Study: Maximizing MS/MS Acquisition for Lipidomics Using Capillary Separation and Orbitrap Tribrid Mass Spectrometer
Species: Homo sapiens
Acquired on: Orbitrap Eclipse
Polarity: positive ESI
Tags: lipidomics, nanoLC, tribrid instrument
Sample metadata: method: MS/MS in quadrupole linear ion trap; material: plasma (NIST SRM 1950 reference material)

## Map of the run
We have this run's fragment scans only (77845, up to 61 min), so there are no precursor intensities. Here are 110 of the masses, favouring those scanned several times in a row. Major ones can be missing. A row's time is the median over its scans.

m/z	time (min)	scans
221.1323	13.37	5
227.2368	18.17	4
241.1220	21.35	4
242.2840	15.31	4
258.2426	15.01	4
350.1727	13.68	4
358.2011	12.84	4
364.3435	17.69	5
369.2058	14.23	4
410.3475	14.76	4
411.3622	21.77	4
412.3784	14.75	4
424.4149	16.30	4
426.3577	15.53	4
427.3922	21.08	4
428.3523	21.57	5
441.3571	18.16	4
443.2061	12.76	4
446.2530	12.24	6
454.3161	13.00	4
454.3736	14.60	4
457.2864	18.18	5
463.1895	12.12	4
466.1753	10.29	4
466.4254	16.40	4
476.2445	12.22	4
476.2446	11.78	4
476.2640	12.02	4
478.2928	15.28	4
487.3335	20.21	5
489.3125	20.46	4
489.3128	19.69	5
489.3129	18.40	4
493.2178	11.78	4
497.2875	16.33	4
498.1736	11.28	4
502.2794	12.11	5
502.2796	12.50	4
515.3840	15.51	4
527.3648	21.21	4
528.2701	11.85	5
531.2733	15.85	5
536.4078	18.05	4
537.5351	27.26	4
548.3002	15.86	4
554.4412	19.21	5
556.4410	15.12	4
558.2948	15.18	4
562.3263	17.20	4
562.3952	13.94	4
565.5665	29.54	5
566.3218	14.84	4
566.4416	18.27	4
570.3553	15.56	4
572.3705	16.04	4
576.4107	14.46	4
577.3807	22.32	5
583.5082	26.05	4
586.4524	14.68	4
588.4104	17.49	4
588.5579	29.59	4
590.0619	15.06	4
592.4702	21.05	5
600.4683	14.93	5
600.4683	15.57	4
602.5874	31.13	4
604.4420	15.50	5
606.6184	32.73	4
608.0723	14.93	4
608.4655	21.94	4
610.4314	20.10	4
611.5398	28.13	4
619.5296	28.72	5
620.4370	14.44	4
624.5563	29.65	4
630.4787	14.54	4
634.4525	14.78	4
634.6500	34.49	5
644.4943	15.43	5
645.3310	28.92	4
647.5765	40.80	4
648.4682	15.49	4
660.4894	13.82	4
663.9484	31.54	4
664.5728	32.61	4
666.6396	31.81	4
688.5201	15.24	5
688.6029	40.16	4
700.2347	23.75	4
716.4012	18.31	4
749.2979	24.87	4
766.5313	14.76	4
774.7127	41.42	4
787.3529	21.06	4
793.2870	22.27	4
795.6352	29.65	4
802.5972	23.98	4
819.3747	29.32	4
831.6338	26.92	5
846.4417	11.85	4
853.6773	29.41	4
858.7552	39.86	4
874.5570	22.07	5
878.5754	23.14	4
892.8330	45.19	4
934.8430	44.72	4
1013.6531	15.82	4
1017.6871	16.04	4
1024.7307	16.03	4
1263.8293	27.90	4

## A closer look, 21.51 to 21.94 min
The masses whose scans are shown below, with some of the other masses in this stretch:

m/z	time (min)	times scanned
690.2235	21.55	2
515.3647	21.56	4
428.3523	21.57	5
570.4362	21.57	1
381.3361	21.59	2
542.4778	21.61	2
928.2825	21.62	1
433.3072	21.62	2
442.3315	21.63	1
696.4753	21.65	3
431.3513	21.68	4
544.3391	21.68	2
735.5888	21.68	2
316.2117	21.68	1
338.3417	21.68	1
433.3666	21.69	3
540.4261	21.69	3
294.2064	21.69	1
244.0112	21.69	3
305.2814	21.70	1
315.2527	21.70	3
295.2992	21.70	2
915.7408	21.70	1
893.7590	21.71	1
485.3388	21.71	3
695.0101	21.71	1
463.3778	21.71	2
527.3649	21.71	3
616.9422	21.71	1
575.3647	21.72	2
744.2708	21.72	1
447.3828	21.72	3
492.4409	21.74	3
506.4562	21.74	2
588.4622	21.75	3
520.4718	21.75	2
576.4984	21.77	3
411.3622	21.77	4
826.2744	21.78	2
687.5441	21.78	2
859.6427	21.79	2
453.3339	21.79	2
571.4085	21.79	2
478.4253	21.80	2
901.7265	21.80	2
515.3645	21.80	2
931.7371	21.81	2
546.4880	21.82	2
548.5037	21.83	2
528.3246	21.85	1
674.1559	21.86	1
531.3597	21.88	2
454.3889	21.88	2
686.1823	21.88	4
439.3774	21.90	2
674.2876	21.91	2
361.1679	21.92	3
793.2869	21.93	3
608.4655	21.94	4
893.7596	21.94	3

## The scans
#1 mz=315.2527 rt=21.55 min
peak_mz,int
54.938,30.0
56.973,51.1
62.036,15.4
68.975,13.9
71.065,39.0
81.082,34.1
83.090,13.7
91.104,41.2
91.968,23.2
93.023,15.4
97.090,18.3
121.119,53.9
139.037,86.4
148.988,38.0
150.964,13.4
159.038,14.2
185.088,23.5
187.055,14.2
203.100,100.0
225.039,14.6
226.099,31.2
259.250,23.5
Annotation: The ion is C18H35O4+. This scan alone may not settle the call. Some main peaks are unassigned, so the spectrum may be mixed.

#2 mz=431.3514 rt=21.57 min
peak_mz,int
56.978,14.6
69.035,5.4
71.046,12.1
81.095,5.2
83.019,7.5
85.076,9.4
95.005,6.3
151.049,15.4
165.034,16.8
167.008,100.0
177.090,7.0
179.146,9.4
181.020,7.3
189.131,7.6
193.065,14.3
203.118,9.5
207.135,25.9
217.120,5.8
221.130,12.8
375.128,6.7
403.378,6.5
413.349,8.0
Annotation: Tentative composition C28H47O3+. This scan alone may not settle the call. Some main peaks are unassigned, so the spectrum may be mixed.

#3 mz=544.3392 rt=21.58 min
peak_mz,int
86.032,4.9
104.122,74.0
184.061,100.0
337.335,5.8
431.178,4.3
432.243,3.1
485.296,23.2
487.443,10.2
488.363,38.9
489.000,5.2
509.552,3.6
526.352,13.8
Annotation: Tentative composition C26H52NNaO7P+. This ion alone may not settle the call.

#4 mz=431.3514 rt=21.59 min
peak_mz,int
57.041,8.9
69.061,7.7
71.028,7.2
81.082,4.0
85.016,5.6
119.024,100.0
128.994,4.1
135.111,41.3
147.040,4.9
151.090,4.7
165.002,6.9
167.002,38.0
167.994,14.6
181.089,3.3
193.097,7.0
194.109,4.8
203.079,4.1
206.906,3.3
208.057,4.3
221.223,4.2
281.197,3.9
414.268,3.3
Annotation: Tentative composition C28H47O3+. This scan alone may not settle the call. Some main peaks are unassigned, so the spectrum may be mixed.

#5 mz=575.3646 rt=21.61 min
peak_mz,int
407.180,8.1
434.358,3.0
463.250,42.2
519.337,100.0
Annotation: Formula candidates: C27H51N4O9+ 0.11.

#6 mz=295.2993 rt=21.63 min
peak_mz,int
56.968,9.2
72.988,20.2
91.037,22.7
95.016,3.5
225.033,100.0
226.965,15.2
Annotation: Tentative composition C20H39O+. This scan alone may not settle the call. Some main peaks are unassigned, so the spectrum may be mixed.

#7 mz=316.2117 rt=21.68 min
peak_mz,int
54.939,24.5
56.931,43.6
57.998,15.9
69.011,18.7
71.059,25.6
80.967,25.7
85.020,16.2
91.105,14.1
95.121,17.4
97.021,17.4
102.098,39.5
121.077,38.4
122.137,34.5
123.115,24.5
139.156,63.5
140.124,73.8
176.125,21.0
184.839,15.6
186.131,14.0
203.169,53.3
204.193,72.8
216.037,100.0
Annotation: Unknown.

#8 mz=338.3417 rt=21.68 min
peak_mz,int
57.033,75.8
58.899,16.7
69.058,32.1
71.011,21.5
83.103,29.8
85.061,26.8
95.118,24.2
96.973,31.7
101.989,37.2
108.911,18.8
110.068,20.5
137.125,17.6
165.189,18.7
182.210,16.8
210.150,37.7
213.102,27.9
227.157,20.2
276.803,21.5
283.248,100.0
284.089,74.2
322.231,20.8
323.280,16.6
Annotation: No confident match or formula.

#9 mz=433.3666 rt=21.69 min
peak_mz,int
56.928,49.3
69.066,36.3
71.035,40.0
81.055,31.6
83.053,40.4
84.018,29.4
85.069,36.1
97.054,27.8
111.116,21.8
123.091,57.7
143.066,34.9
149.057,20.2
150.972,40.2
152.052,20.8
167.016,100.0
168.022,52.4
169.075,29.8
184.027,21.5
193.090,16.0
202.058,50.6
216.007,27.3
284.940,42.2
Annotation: Unknown.

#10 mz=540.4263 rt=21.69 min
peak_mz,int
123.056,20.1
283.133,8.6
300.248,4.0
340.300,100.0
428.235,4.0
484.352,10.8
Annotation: The ion is C31H58NO6+. This scan alone may not settle the call.

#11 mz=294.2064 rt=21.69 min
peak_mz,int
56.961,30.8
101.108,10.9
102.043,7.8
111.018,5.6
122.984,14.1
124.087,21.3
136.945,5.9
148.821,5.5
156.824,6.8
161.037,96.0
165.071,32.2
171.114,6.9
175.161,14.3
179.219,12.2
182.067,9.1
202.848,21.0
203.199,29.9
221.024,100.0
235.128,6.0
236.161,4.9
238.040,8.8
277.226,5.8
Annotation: Tentative composition C17H28NO3+. Some main peaks are unassigned, so the spectrum may be mixed.

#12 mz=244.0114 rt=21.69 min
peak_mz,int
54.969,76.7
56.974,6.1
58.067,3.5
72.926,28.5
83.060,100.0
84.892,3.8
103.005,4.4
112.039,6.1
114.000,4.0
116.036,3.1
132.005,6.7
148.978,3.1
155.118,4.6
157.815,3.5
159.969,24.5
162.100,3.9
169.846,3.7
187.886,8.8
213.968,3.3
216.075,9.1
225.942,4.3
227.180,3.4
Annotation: Unassigned.

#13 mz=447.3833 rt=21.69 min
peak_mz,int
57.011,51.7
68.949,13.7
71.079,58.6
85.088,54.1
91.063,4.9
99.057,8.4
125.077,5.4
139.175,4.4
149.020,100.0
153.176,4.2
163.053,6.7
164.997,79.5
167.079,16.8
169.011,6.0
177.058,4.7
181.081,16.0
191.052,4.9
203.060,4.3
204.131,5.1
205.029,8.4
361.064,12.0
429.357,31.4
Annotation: The ion is C29H51O3+. This scan alone may not settle the call. Some main peaks are unassigned, so the spectrum may be mixed.

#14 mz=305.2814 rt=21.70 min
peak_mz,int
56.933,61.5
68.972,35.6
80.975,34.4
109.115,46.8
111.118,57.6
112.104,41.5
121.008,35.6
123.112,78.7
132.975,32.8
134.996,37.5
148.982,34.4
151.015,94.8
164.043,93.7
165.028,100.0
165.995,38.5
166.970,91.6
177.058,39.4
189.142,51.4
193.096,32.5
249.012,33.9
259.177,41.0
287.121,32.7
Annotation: The ion is C19H38NaO+. This ion alone may not settle the call. Some main peaks are unassigned, so the spectrum may be mixed.

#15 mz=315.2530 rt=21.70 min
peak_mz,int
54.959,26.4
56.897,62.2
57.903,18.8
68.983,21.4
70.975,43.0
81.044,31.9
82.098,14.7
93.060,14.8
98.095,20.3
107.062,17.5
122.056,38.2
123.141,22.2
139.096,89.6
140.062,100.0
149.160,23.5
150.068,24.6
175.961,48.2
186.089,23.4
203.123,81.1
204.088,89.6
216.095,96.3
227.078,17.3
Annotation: Tentative composition C18H35O4+. Some main peaks are unassigned, so the spectrum may be mixed.

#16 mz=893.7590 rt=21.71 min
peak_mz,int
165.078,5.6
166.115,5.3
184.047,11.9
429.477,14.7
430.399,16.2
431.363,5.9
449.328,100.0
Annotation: The ion is C58H101O6+. This scan alone may not settle the call.

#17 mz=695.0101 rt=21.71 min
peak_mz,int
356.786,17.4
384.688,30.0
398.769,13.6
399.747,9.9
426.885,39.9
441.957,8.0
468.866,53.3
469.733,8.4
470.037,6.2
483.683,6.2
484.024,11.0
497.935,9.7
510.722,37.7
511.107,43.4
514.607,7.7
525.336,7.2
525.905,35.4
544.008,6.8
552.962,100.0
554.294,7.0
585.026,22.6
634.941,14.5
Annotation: Reads as inorganic or metal-containing ion. Confidence 0.65.

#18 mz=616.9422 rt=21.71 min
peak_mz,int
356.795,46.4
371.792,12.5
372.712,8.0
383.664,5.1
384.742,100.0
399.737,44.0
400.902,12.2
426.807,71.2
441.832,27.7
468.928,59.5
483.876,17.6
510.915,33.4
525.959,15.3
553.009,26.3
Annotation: Reads as inorganic or metal-containing ion. Confidence 0.65.

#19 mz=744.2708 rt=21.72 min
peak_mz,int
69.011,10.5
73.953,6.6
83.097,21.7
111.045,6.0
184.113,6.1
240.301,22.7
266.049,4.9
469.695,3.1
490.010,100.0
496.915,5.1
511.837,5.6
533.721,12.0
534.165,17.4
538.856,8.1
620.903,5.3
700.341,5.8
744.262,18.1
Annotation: Fragment formulas: 534.165 C18H32NO17+, 490.010 C16H12NO17+, 266.049 C8H12NO9+. Tentative composition C33H46NO18+. Confidence 0.54.

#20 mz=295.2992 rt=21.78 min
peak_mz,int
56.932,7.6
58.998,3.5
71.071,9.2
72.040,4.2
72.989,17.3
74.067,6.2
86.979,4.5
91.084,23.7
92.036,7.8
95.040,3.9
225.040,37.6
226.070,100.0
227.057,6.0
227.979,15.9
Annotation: Tentative composition C20H39O+. This scan alone may not settle the call. Some main peaks are unassigned, so the spectrum may be mixed.

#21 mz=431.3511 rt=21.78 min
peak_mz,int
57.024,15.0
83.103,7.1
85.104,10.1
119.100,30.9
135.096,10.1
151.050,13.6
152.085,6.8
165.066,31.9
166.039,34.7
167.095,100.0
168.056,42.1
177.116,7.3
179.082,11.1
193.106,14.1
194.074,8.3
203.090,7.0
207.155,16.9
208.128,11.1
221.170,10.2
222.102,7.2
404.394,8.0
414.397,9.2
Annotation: Tentative composition C28H47O3+. This scan alone may not settle the call. Some main peaks are unassigned, so the spectrum may be mixed.

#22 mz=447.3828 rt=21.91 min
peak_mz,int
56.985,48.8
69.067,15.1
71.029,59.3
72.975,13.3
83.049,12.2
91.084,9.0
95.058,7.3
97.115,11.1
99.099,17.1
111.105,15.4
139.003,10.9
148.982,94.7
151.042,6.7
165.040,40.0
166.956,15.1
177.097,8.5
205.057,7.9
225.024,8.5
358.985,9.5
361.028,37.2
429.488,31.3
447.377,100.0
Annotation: No confident match or formula.

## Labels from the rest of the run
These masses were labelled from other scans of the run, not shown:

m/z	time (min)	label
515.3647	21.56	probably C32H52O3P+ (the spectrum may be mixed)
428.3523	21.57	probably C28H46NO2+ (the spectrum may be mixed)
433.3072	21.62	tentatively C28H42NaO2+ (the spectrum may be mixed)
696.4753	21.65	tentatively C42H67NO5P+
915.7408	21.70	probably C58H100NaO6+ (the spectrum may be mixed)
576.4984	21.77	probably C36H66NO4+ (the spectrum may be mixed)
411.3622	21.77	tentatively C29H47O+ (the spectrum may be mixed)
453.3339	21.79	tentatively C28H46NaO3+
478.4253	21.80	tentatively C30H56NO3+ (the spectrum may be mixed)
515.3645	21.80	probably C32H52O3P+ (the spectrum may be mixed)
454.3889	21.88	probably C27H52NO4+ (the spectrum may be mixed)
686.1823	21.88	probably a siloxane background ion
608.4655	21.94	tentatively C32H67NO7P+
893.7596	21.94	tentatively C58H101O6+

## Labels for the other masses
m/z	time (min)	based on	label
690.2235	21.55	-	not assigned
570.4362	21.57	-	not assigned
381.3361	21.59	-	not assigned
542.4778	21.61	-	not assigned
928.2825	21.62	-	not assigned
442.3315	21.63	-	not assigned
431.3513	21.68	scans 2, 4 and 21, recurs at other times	tentatively C28H47O3+ (the spectrum may be mixed) (perhaps background, or a peak's tail)
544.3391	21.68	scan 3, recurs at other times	tentatively C26H52NNaO7P+ (perhaps background, or a peak's tail)
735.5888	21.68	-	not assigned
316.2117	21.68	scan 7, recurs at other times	not assigned (perhaps background, or a peak's tail)
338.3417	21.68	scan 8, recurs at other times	not assigned (perhaps background, or a peak's tail)
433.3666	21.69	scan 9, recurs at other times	not assigned (perhaps background, or a peak's tail)
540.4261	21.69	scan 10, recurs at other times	probably C31H58NO6+ (perhaps background, or a peak's tail)
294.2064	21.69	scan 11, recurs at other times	tentatively C17H28NO3+ (the spectrum may be mixed) (perhaps background, or a peak's tail)
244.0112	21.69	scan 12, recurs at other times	not assigned (perhaps background, or a peak's tail)
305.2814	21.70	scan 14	probably C19H38NaO+ (the spectrum may be mixed)
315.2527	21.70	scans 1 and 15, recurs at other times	probably C18H35O4+ (the spectrum may be mixed) (perhaps background, or a peak's tail)
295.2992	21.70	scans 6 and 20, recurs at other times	tentatively C20H39O+ (the spectrum may be mixed) (perhaps background, or a peak's tail)
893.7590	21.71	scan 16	probably C58H101O6+
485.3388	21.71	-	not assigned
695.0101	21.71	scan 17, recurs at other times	probably an inorganic or metal-containing ion (perhaps background, or a peak's tail)
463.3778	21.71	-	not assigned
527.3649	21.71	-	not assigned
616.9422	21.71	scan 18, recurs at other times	probably an inorganic or metal-containing ion (perhaps background, or a peak's tail)
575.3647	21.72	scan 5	not assigned
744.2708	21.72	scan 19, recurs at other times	tentatively C33H46NO18+ (perhaps background, or a peak's tail)
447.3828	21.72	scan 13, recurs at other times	probably C29H51O3+ (the spectrum may be mixed) (perhaps background, or a peak's tail)
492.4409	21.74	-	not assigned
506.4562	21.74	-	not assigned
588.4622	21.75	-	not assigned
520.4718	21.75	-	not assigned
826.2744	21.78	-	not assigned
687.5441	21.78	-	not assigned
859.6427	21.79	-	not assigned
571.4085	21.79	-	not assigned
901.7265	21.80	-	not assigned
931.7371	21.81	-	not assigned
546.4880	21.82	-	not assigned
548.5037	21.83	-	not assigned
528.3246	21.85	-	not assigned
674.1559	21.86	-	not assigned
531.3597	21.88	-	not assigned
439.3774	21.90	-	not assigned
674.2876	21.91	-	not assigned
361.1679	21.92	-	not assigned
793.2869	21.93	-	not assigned